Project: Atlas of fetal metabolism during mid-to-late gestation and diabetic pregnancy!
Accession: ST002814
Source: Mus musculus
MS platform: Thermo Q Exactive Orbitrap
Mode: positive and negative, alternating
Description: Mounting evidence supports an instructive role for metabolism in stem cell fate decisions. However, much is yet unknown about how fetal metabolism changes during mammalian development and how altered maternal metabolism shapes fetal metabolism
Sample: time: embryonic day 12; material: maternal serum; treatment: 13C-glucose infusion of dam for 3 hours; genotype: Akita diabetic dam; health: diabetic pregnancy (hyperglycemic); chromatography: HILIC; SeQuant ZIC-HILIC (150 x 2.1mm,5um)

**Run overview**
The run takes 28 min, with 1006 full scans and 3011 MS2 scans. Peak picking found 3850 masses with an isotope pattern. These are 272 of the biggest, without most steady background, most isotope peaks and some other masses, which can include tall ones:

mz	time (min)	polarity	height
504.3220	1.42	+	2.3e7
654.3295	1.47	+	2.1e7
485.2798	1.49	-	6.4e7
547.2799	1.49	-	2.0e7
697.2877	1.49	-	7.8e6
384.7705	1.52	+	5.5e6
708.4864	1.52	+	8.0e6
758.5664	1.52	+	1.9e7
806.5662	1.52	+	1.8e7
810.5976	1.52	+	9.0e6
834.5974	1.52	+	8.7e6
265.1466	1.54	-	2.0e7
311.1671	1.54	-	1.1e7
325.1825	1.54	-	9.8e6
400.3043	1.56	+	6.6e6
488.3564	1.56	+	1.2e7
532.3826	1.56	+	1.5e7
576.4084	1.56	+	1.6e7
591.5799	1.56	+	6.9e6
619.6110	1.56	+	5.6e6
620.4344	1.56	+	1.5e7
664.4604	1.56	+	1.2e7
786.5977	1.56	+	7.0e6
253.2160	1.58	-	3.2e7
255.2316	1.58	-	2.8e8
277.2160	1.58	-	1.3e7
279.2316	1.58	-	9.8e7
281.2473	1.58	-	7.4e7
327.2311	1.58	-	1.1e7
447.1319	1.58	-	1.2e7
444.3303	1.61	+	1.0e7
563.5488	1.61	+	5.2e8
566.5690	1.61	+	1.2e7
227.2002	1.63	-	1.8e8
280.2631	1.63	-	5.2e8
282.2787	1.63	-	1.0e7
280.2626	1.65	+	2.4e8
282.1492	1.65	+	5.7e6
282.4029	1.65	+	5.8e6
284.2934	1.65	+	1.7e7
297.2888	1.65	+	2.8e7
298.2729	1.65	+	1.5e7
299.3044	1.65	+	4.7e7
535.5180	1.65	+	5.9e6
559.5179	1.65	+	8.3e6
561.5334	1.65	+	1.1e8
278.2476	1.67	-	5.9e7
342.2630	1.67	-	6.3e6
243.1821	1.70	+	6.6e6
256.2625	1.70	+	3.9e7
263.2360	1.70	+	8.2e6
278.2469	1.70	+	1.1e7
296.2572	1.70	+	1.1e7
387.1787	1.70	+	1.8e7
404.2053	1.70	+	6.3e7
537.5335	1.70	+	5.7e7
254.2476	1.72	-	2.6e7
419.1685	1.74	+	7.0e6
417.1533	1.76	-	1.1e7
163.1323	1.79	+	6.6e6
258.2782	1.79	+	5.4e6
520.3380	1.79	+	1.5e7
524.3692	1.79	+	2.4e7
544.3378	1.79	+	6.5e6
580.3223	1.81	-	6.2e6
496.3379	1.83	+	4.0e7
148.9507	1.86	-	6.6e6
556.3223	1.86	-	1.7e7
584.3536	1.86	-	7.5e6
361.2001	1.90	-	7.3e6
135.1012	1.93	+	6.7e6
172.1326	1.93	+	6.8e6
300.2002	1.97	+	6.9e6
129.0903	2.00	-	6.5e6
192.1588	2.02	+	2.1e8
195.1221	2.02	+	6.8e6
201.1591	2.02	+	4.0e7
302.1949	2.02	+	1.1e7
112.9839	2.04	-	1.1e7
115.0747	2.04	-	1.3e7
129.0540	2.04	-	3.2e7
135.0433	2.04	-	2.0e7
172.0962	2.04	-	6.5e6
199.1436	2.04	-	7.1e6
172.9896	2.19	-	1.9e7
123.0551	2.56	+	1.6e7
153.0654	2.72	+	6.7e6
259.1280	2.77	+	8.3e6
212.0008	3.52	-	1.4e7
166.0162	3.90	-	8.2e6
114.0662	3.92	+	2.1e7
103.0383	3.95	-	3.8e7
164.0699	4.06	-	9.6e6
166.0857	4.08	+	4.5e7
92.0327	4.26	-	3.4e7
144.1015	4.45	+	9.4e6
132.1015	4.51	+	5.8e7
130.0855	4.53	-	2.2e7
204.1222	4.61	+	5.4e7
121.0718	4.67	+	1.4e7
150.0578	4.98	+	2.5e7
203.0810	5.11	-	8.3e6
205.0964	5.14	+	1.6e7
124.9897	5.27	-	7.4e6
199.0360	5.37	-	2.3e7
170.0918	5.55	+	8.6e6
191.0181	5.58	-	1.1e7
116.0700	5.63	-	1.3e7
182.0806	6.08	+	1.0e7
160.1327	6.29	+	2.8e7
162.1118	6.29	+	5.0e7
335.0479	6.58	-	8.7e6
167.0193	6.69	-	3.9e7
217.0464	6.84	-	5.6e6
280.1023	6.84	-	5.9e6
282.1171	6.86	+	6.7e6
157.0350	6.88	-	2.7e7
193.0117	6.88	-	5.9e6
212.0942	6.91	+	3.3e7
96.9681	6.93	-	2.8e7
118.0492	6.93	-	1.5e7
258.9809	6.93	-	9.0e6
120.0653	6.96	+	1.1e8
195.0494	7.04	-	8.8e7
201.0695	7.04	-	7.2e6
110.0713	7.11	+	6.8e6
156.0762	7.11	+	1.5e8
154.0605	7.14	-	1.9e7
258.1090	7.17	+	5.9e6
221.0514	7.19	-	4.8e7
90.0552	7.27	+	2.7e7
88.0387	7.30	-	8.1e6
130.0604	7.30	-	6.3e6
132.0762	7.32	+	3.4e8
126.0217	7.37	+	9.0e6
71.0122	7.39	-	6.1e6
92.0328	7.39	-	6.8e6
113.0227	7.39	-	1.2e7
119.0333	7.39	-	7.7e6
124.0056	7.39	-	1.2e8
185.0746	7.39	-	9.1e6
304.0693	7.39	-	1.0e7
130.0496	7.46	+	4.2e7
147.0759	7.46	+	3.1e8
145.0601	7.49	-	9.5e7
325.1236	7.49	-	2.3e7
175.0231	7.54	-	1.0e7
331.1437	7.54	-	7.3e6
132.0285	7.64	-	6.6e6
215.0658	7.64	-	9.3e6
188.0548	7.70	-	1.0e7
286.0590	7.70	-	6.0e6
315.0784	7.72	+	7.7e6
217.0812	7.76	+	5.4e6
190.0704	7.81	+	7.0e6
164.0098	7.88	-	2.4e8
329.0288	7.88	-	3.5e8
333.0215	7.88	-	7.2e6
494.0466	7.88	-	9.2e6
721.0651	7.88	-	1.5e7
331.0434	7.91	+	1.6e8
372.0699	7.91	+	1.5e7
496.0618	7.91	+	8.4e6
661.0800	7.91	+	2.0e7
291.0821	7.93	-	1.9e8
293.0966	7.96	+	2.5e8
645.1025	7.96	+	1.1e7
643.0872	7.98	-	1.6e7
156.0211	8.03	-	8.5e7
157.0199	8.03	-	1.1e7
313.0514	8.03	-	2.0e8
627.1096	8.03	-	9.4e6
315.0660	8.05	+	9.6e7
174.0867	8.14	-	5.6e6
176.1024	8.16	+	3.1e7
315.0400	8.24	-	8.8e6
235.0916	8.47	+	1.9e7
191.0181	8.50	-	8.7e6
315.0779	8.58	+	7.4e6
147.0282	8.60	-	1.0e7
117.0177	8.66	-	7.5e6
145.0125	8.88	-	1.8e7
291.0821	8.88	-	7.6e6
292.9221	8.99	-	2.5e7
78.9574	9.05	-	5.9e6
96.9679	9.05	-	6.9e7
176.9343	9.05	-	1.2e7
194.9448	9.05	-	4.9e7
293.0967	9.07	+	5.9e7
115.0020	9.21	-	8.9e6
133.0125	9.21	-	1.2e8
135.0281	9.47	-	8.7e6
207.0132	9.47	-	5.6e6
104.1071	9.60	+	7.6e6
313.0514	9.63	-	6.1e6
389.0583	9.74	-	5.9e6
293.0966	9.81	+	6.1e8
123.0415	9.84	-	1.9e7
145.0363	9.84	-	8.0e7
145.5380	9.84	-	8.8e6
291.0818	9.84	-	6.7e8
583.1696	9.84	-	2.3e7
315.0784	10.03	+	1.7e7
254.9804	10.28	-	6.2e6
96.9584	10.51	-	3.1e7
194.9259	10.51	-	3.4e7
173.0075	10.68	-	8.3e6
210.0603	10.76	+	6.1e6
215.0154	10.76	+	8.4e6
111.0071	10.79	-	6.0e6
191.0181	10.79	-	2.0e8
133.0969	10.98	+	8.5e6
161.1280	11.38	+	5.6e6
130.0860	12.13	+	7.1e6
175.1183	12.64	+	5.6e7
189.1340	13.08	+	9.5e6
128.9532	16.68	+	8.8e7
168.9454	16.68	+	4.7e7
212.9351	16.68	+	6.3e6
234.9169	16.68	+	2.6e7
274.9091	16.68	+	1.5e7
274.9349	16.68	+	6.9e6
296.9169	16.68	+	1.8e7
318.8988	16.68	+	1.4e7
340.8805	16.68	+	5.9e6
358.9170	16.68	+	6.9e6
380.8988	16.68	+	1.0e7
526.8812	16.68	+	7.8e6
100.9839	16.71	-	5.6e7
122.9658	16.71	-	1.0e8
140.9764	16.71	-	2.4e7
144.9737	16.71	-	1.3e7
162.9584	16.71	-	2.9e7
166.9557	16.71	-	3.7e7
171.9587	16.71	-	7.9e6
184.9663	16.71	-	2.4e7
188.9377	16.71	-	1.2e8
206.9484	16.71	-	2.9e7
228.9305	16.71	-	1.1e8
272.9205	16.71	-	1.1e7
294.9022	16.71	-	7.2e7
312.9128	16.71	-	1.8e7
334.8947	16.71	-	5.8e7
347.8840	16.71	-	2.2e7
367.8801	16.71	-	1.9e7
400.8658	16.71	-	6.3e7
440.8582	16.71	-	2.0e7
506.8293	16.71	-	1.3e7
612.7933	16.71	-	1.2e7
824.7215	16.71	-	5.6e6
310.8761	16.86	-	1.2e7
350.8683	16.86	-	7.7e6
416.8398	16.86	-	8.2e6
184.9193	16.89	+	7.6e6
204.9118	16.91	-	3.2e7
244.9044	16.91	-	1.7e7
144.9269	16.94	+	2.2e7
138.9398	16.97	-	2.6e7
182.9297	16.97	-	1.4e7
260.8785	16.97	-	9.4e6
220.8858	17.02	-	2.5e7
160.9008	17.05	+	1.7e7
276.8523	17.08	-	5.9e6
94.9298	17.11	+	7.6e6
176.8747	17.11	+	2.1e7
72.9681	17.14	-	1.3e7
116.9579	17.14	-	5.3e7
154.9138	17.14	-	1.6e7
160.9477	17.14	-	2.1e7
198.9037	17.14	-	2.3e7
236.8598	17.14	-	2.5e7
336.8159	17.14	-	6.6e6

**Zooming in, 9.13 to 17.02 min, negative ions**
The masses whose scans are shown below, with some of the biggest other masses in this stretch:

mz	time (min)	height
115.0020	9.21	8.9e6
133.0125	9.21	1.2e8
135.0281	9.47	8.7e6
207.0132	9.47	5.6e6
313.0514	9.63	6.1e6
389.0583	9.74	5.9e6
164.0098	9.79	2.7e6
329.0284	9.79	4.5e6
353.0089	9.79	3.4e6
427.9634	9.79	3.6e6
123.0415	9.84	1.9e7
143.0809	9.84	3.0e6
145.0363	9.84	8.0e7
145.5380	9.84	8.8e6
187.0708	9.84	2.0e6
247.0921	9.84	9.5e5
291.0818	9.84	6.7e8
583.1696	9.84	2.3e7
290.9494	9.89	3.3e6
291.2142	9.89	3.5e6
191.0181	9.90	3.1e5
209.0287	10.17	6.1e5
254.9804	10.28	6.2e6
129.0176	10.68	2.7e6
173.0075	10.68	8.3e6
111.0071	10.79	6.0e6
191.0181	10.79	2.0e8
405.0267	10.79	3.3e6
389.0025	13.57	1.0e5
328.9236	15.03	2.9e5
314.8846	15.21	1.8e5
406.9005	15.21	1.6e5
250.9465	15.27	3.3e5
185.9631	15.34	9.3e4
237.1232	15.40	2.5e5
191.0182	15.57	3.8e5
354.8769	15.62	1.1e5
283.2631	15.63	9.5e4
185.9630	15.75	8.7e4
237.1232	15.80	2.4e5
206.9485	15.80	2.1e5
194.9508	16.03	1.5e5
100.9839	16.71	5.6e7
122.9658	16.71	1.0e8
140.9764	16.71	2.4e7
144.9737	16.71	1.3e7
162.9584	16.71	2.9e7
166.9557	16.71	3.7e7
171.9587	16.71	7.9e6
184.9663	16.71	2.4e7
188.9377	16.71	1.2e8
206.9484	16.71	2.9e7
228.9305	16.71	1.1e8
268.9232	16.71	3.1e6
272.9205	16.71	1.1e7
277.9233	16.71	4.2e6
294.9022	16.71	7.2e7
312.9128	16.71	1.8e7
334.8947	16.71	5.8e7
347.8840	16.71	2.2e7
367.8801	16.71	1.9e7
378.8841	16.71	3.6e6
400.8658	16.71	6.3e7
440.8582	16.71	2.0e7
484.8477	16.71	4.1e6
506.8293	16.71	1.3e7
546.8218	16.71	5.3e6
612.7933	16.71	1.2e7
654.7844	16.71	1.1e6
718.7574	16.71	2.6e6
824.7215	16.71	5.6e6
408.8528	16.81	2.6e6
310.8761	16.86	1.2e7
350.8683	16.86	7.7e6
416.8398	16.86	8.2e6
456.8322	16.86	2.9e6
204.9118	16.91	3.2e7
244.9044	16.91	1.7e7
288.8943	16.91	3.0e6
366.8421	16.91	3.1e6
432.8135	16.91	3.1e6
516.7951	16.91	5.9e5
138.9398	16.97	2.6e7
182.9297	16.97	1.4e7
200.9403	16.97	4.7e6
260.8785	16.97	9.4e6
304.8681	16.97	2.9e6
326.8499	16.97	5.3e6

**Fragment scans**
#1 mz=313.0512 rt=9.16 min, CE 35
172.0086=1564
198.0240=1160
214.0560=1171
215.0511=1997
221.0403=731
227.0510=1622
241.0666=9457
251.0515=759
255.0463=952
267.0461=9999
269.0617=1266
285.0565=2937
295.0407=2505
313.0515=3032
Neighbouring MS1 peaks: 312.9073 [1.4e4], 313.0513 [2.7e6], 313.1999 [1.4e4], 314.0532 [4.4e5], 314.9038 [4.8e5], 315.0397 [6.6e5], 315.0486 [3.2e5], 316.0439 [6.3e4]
Losses from the precursor: H2O to 295.0407, CO to 285.0565, CH2O2 to 267.0461, C3H2O3 to 227.0510.

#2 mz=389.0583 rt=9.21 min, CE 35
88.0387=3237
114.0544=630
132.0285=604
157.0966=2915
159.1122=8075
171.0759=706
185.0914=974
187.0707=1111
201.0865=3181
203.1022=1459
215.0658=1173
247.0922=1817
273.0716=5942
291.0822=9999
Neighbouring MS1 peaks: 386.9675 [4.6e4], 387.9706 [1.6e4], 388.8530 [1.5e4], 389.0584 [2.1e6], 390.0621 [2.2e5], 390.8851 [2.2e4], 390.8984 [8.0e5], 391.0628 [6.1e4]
Tentative composition C10H18N2O12P-.

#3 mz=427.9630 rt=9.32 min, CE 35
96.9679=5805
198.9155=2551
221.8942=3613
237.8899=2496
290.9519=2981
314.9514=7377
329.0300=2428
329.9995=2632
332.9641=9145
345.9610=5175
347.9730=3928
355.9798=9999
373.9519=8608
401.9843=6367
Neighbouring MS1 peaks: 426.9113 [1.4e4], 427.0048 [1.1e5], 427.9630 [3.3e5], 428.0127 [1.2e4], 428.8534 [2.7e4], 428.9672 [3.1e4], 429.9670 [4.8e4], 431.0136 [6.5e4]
Likely inorganic or metal-containing ion.

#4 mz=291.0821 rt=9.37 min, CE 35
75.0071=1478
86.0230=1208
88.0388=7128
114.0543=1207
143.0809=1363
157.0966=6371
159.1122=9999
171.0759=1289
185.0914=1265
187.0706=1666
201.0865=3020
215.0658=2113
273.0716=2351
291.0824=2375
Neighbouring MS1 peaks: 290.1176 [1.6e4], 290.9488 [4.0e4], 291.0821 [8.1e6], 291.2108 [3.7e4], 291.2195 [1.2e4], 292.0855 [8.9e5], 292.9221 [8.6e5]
C10H16N2O8, seen as [M-H]-; assigned to EDTA, O=C(O)CN(CCN(CC(=O)O)CC(=O)O)CC(=O)O.

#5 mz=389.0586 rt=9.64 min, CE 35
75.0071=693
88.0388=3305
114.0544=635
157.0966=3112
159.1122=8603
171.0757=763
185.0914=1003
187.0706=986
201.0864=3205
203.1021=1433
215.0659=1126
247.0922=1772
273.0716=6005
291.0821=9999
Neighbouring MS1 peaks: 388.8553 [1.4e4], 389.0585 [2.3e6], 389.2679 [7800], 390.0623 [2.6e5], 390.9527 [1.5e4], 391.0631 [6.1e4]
Tentative composition C10H18N2O12P-.

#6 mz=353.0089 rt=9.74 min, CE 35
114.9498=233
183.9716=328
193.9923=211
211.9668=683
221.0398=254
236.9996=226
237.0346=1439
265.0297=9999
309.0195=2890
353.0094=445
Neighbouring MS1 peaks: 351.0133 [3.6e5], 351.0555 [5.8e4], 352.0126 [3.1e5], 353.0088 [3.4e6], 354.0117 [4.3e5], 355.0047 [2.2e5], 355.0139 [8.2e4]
Losses from the precursor: CO2 to 309.0195. Candidate ion formulas, none certain: C13H11N2O6P2-, score 0.12.

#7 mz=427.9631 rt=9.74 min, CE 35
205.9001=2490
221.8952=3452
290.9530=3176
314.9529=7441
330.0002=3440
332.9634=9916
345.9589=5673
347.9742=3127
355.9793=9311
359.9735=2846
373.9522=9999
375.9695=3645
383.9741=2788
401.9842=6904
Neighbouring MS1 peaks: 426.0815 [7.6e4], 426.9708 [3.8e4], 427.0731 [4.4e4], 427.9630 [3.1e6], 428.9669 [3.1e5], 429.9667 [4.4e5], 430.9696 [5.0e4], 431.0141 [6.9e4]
Likely inorganic or metal-containing ion.

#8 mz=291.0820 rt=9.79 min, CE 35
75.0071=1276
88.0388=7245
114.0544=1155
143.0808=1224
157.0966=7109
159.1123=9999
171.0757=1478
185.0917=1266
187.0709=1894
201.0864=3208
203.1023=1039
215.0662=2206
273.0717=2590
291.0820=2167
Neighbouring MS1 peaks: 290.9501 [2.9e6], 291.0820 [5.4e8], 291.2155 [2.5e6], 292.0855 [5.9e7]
Ion formula C10H15N2O8-; adduct and structure open.

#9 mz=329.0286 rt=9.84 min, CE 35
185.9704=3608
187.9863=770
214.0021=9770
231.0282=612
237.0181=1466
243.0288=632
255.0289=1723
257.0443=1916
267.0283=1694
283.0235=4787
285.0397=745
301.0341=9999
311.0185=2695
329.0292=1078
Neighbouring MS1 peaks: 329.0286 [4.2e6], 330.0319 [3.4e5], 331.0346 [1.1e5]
Tentative composition C16H9O8-. The call may need more than this one scan.
Peaks: 329.0292: C16H9O8- (precursor); 301.0341: C15H9O7-; 285.0397: C15H9O6-; 257.0443: C14H9O5-; 243.0288: C13H7O5-; 231.0282: C12H7O5-

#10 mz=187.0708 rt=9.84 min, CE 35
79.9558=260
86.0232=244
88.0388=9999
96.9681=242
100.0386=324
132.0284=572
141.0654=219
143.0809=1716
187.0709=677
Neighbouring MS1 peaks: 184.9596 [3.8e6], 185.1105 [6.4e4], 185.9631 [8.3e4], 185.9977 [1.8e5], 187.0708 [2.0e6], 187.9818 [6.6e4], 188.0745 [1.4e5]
Tentative composition C7H11N2O4-. Another ion of the same compound would help confirm this. Some main peaks are unassigned, so the spectrum may be mixed.

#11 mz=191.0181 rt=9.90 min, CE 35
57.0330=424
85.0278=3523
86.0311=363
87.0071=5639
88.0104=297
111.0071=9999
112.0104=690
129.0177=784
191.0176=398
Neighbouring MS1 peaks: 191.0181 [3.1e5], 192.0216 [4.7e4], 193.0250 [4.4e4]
Ion formula C6H7O7-; adduct and structure open. This scan alone may not settle the call. Some main peaks are unassigned, so the spectrum may be mixed.

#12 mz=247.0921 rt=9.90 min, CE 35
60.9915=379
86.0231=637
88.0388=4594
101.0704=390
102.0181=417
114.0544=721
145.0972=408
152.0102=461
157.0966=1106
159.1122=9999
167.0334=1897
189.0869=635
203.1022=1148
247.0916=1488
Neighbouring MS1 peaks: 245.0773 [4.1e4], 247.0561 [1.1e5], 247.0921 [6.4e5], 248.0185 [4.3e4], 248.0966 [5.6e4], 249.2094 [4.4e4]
Ion formula C9H15N2O6-; adduct and structure open.

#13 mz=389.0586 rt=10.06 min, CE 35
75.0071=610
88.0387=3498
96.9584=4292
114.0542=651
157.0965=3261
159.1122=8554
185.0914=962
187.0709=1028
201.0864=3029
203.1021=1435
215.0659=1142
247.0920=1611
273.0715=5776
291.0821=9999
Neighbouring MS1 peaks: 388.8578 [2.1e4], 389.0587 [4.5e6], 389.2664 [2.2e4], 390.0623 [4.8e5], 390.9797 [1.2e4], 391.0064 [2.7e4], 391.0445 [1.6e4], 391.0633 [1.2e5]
Tentative composition C10H18N2O12P-.

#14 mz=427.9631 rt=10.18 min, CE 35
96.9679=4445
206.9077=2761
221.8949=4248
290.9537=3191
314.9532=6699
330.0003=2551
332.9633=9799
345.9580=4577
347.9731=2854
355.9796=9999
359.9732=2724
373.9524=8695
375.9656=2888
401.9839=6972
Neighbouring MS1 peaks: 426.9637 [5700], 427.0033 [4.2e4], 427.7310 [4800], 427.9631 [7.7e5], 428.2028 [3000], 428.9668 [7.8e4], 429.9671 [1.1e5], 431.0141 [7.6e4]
Likely inorganic or metal-containing ion.

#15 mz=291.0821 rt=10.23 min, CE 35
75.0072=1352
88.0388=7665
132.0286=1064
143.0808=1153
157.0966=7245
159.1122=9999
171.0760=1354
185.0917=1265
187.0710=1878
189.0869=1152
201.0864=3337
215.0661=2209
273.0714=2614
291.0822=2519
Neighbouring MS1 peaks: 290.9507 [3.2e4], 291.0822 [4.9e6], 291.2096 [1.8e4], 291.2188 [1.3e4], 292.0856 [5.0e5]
C10H16N2O8, seen as [M-H]-; assigned to EDTA, O=C(O)CN(CCN(CC(=O)O)CC(=O)O)CC(=O)O.

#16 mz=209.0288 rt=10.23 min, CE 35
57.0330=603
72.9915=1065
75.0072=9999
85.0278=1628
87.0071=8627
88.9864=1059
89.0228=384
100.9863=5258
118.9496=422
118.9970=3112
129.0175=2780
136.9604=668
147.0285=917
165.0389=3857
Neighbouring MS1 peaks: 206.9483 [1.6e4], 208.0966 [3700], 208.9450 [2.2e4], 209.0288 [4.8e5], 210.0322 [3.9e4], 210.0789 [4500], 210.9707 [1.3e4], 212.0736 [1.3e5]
C6H9O8-; most likely C6H10O8 as [M-H]-. No structure assigned. Some main peaks are unassigned, so the spectrum may be mixed.

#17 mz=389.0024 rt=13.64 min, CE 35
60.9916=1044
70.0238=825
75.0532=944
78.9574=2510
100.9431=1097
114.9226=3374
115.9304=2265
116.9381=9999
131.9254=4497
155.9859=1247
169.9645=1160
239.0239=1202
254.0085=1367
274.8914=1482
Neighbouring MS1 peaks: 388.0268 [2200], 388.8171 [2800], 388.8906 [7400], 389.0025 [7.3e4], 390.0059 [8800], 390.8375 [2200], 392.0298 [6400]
Likely inorganic or metal-containing ion.

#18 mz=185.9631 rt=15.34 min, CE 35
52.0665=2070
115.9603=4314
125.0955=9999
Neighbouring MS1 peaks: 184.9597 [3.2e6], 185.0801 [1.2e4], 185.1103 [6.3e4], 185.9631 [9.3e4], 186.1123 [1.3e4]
Likely inorganic or metal-containing ion. This scan alone may not settle the call.

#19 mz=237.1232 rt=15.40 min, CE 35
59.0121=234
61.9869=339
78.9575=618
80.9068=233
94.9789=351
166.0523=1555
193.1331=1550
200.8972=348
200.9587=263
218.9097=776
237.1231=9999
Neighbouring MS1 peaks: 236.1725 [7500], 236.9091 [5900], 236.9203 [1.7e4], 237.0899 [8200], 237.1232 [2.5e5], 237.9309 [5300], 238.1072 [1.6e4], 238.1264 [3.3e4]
Tentative composition C12H17N2O3-. This scan alone may not settle the call.

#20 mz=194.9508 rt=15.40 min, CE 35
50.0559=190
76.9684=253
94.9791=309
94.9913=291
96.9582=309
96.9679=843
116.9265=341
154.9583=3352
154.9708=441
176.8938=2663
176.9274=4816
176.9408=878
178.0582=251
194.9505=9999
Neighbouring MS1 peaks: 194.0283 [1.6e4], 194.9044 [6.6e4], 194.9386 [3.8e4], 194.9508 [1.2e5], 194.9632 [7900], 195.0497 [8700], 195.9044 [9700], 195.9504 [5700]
Likely inorganic or metal-containing ion. The spectrum may be mixed.

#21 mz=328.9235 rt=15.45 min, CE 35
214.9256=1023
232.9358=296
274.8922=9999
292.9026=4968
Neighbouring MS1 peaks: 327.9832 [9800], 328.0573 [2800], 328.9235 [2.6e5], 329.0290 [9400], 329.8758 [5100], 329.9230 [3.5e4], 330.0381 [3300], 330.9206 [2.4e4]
Likely inorganic or metal-containing ion.

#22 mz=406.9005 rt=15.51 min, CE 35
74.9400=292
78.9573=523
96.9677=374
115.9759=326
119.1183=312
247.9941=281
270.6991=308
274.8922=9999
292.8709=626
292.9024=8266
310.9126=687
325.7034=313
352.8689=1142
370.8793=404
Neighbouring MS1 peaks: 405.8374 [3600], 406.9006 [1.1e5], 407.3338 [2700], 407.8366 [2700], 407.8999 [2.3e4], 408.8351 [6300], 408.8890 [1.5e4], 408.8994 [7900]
Likely inorganic or metal-containing ion.

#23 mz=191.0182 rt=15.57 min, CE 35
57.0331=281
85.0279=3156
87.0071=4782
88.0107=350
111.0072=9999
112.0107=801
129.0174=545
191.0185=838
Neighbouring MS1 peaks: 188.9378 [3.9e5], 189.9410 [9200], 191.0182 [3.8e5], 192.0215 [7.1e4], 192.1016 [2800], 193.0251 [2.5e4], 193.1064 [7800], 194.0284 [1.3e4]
Ion formula C6H7O7-; adduct and structure open. This scan alone may not settle the call. Some main peaks are unassigned, so the spectrum may be mixed.

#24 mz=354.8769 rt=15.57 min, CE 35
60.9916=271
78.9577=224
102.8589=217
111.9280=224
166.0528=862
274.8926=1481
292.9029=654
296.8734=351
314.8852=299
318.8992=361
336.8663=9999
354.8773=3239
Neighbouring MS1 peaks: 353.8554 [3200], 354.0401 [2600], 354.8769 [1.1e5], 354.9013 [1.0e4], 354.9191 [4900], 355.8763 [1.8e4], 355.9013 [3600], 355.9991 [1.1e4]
Likely inorganic or metal-containing ion.

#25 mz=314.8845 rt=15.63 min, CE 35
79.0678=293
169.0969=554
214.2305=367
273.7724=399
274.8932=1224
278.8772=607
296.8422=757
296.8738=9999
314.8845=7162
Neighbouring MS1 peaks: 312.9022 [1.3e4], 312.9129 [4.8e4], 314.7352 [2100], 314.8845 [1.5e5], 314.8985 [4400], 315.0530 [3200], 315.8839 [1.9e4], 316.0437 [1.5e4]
Likely inorganic or metal-containing ion. This scan alone may not settle the call.

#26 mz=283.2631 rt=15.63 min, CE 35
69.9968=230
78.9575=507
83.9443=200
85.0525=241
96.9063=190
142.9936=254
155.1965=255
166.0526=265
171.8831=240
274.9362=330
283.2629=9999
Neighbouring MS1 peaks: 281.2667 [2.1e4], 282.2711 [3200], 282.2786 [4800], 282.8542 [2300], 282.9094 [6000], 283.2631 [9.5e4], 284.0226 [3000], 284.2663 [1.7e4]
Tentative composition C18H35O2-.

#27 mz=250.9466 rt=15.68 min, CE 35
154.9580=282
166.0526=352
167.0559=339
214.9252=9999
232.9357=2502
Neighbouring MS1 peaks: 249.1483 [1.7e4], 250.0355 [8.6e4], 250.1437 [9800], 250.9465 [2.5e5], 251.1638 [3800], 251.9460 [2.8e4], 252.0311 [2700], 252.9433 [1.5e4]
Likely inorganic or metal-containing ion.

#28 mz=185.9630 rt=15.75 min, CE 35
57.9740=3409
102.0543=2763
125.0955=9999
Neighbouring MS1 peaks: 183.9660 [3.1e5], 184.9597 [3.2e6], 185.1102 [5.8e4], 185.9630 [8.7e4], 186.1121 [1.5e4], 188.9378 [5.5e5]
Likely inorganic or metal-containing ion. This scan alone may not settle the call.

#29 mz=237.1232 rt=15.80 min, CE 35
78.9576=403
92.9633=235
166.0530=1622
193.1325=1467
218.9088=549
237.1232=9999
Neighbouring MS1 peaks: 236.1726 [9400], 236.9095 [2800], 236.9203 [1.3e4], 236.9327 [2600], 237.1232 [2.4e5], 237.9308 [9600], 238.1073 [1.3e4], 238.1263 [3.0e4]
Tentative composition C12H17N2O3-. This scan alone may not settle the call.

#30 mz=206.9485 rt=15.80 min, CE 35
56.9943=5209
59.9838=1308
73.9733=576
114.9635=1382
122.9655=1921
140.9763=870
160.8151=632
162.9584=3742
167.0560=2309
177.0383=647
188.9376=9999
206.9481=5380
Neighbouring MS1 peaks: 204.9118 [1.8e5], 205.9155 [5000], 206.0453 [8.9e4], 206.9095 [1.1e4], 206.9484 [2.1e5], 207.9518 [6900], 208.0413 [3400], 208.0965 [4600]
Likely inorganic or metal-containing ion.

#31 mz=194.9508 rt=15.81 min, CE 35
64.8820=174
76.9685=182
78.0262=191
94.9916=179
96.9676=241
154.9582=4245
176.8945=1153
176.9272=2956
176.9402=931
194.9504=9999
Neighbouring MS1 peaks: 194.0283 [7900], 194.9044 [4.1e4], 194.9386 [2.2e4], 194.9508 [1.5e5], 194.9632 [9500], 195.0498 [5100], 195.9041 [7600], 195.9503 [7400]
Likely inorganic or metal-containing ion.

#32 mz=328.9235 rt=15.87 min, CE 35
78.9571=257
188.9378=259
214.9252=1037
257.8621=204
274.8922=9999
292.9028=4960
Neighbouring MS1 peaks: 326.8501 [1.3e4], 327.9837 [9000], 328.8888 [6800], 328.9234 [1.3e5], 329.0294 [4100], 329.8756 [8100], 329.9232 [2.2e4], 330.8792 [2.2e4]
Likely inorganic or metal-containing ion.

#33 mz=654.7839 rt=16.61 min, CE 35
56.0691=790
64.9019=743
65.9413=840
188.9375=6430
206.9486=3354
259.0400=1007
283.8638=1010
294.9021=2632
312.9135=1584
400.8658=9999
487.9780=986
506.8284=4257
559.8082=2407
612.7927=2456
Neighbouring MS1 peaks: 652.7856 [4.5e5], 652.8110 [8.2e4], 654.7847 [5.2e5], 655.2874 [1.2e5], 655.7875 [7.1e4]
Likely inorganic or metal-containing ion.

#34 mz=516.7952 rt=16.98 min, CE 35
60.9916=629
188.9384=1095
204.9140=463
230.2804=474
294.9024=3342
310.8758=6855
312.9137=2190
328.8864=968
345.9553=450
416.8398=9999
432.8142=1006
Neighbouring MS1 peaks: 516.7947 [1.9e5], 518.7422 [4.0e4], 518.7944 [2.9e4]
Likely inorganic or metal-containing ion.

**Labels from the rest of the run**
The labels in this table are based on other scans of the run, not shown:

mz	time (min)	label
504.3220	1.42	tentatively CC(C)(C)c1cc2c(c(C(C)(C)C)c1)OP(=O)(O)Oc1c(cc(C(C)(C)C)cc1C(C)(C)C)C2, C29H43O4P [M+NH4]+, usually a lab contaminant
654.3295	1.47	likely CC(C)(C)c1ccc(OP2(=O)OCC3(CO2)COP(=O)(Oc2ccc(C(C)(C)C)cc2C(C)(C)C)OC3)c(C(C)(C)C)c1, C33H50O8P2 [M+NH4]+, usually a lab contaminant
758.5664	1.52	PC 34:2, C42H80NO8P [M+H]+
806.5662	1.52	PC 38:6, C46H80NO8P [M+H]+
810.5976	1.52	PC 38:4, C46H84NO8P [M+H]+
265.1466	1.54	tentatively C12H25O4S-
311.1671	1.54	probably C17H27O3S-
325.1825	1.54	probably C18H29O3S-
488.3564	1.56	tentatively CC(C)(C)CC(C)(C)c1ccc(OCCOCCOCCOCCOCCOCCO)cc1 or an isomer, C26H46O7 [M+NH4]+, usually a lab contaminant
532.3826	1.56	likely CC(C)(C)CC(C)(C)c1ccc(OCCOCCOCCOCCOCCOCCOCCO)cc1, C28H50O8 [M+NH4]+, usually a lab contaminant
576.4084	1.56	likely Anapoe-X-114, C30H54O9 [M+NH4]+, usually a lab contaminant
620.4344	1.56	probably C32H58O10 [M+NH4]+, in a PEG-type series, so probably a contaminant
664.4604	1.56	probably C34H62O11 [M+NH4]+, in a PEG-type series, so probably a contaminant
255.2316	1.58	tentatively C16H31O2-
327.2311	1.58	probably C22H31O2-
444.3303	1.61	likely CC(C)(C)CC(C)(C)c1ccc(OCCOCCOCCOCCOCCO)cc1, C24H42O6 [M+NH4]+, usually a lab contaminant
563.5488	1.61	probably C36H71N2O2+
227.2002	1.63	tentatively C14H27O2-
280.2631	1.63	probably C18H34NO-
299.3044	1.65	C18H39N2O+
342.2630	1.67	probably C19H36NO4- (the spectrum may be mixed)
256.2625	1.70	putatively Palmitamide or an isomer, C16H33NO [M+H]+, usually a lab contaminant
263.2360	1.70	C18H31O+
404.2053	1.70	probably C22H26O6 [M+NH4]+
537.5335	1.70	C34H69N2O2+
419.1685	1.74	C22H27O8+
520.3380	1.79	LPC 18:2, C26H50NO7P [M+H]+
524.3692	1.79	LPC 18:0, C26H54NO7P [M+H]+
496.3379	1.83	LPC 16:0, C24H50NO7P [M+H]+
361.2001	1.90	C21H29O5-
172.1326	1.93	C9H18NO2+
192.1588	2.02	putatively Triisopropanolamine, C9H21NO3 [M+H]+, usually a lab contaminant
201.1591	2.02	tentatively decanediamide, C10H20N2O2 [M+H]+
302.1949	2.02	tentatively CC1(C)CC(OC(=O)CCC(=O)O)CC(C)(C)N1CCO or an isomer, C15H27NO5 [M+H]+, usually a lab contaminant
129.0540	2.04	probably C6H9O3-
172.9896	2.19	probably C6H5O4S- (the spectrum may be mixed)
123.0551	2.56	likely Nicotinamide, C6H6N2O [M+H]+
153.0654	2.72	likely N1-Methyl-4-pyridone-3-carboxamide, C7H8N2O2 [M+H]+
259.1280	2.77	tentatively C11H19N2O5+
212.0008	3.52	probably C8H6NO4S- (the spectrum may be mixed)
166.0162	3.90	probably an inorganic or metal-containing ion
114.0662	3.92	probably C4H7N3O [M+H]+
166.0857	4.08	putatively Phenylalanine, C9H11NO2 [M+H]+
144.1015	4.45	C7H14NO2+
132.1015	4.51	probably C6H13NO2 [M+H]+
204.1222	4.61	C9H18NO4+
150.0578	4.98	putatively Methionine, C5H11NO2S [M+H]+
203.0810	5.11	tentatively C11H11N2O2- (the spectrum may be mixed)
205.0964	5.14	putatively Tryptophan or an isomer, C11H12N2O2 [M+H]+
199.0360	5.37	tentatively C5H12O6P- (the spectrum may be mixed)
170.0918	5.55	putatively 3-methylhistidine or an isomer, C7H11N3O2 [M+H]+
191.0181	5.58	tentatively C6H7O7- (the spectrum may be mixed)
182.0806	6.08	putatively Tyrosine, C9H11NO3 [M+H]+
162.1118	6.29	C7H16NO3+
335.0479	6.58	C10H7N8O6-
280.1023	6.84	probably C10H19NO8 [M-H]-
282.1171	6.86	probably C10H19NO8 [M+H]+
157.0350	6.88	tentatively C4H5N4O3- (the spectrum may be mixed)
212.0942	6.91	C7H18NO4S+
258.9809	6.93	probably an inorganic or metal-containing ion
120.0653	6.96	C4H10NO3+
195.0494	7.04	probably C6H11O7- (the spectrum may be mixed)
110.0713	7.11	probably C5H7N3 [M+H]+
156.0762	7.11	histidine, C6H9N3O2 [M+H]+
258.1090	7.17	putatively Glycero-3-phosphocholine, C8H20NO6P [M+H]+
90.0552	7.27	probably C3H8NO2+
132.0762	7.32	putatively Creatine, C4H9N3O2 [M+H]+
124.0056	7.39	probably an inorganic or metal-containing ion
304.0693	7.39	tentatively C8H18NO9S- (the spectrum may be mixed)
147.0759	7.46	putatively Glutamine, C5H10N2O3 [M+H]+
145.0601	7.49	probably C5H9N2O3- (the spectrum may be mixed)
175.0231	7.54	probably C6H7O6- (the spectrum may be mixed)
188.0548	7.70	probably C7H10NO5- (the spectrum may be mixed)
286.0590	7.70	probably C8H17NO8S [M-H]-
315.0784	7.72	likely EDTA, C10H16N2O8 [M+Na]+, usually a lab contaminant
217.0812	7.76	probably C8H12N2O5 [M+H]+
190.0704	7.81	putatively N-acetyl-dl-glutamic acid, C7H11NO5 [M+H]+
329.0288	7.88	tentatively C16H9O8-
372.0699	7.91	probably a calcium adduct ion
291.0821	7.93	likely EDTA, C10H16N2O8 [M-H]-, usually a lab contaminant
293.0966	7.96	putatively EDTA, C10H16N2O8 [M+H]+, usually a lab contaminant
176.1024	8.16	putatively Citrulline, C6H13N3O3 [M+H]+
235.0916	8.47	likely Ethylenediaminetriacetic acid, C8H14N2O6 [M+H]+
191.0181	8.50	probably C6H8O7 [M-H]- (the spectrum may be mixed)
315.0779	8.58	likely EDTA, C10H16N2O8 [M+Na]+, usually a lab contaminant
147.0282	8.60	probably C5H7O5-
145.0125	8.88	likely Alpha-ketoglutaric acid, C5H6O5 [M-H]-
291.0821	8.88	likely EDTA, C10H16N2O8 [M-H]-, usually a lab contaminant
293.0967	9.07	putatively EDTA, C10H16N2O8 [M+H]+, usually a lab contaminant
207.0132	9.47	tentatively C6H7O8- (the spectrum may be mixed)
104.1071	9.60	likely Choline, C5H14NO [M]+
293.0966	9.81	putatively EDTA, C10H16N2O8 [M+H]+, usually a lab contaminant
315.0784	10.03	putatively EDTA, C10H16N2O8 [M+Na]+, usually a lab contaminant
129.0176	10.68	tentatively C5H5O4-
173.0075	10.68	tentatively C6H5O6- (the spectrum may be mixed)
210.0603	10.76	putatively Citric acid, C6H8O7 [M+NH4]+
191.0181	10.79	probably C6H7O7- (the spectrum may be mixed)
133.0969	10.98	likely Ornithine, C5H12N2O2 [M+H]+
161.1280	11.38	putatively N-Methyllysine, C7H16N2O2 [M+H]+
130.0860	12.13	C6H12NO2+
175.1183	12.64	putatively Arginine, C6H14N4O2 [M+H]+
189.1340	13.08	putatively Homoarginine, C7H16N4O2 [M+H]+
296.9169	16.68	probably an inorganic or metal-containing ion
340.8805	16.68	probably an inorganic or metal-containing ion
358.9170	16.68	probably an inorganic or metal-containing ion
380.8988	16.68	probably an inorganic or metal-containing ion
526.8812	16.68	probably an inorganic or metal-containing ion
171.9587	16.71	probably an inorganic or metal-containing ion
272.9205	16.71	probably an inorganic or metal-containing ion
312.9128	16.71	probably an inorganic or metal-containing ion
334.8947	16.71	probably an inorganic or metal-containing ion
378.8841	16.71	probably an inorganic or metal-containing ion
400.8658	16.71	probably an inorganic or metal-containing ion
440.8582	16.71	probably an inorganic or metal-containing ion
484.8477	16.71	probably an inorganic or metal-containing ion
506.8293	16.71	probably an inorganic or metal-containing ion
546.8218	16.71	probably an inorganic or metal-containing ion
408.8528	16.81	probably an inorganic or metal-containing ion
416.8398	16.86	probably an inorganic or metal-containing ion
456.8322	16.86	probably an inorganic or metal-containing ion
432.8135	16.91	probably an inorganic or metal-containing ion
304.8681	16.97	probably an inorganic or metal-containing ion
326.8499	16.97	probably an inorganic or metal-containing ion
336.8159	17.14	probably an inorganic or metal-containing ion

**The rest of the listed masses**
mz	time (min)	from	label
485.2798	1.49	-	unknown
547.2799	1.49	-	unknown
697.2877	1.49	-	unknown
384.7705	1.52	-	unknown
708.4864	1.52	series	probably an ethoxylated polymer, in a series 44.026 Da apart in neutral mass
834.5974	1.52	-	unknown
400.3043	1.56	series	probably an ethoxylated polymer, in a series 44.026 Da apart in neutral mass
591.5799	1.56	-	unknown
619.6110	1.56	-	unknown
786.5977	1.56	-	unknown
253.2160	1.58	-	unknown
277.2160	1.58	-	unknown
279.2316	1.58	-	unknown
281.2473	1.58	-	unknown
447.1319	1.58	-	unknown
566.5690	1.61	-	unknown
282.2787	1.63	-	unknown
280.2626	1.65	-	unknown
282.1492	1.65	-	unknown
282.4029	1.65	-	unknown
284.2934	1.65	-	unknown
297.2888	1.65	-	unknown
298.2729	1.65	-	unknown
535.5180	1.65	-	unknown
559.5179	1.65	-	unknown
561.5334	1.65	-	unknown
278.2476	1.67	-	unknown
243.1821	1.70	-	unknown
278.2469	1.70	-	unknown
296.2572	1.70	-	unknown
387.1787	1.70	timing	probably [M+H]+ of the molecule that gives 404.2053 (C22H26O6)
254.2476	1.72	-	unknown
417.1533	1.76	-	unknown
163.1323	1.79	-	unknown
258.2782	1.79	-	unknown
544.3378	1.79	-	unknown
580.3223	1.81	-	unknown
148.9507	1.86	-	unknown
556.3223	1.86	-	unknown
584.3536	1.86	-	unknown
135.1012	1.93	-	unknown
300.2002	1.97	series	probably an ethoxylated polymer, in a series 44.026 Da apart in neutral mass
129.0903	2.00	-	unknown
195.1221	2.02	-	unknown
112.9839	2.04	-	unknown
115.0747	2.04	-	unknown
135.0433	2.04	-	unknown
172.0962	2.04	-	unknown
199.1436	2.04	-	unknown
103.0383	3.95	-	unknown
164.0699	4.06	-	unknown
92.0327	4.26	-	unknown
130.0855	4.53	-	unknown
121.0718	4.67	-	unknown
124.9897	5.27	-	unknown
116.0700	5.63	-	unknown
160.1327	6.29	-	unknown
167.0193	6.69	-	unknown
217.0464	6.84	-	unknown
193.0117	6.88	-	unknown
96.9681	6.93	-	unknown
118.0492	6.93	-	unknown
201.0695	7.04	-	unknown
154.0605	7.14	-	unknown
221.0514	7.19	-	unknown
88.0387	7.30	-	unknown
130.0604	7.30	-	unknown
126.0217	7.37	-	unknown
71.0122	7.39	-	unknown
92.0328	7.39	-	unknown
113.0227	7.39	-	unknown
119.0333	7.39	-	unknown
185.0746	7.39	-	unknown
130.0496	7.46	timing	probably [M+H-NH3]+ of the molecule that gives 147.0759 (putatively Glutamine)
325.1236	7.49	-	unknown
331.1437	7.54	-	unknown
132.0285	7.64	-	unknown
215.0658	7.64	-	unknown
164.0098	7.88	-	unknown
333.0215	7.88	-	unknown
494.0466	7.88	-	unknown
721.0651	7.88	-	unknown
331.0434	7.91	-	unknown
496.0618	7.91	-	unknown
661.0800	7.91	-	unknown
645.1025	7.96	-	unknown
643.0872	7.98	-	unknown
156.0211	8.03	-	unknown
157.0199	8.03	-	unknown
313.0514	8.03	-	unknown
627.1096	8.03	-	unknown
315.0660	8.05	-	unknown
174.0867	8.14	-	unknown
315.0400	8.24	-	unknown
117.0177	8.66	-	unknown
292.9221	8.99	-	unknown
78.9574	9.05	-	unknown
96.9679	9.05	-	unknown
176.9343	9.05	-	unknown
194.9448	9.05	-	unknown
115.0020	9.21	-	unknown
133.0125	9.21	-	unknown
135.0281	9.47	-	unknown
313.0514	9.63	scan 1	unknown
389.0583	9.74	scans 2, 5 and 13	tentatively C10H18N2O12P-
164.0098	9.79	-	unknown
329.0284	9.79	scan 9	tentatively C16H9O8-
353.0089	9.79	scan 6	unknown
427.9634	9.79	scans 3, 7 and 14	probably an inorganic or metal-containing ion
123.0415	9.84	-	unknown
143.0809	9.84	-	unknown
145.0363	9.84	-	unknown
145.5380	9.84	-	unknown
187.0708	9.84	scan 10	tentatively C7H11N2O4- (the spectrum may be mixed)
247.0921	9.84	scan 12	probably C9H15N2O6-
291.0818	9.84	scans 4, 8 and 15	likely EDTA, C10H16N2O8 [M-H]-, usually a lab contaminant
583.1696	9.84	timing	probably [2M-H]- of the molecule that gives 291.0818 (likely EDTA), usually a lab contaminant
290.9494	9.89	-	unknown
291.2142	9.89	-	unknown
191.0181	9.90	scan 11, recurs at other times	probably C6H7O7- (the spectrum may be mixed) (perhaps background, or a peak's tail)
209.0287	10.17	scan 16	probably C6H10O8 [M-H]- (the spectrum may be mixed)
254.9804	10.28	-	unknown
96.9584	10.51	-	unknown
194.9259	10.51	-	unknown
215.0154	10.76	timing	probably [M+Na]+ of the molecule that gives 210.0603 (putatively Citric acid)
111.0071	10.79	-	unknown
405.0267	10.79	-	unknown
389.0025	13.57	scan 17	probably an inorganic or metal-containing ion
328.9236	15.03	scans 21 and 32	probably an inorganic or metal-containing ion
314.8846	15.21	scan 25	probably an inorganic or metal-containing ion
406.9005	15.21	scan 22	probably an inorganic or metal-containing ion
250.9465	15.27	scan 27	probably an inorganic or metal-containing ion
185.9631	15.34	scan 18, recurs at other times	probably an inorganic or metal-containing ion (perhaps background, or a peak's tail)
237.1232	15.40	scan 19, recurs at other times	tentatively C12H17N2O3- (perhaps background, or a peak's tail)
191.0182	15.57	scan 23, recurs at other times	probably C6H7O7- (the spectrum may be mixed) (perhaps background, or a peak's tail)
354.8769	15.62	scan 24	probably an inorganic or metal-containing ion
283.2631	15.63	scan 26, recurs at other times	tentatively C18H35O2- (perhaps background, or a peak's tail)
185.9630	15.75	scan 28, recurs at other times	probably an inorganic or metal-containing ion (perhaps background, or a peak's tail)
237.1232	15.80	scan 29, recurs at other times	tentatively C12H17N2O3- (perhaps background, or a peak's tail)
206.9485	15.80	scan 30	probably an inorganic or metal-containing ion
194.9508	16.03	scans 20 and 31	probably an inorganic or metal-containing ion
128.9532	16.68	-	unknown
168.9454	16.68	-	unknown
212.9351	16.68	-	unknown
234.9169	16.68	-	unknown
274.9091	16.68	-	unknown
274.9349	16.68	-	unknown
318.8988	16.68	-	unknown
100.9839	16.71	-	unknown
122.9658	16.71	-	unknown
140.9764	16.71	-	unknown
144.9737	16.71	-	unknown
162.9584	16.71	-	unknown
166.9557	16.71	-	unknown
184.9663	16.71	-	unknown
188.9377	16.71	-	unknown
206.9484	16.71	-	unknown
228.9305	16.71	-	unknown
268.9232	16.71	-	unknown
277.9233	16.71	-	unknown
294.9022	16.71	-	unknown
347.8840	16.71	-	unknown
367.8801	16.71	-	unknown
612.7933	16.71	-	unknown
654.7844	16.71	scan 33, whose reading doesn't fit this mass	unknown
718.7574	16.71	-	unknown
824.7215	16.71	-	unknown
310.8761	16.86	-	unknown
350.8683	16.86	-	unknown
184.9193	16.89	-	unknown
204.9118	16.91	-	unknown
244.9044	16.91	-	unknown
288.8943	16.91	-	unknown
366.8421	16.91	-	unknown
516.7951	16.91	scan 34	probably an inorganic or metal-containing ion
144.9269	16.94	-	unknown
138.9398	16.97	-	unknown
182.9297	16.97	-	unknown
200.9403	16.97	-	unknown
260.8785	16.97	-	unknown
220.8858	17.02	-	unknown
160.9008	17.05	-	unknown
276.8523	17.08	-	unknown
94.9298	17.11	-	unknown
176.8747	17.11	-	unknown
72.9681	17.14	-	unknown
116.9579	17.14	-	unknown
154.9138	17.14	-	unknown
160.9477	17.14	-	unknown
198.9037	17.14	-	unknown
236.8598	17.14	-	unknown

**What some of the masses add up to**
- At 1.70 min, 2 masses probably come from one molecule, C22H26O6: 404.2053 [M+NH4]+ and 387.1787 [M+H]+.
- At 7.46 min, 2 masses probably come from one molecule, putatively Glutamine (C5H10N2O3): 147.0759 [M+H]+ and 130.0496 [M+H-NH3]+.
- At 9.84 min, 2 masses probably come from one molecule, likely EDTA (C10H16N2O8), usually a lab contaminant: 291.0818 [M-H]- and 583.1696 [2M-H]-.
- At 10.76 min, 2 masses probably come from one molecule, putatively Citric acid (C6H8O7): 210.0603 [M+NH4]+ and 215.0154 [M+Na]+.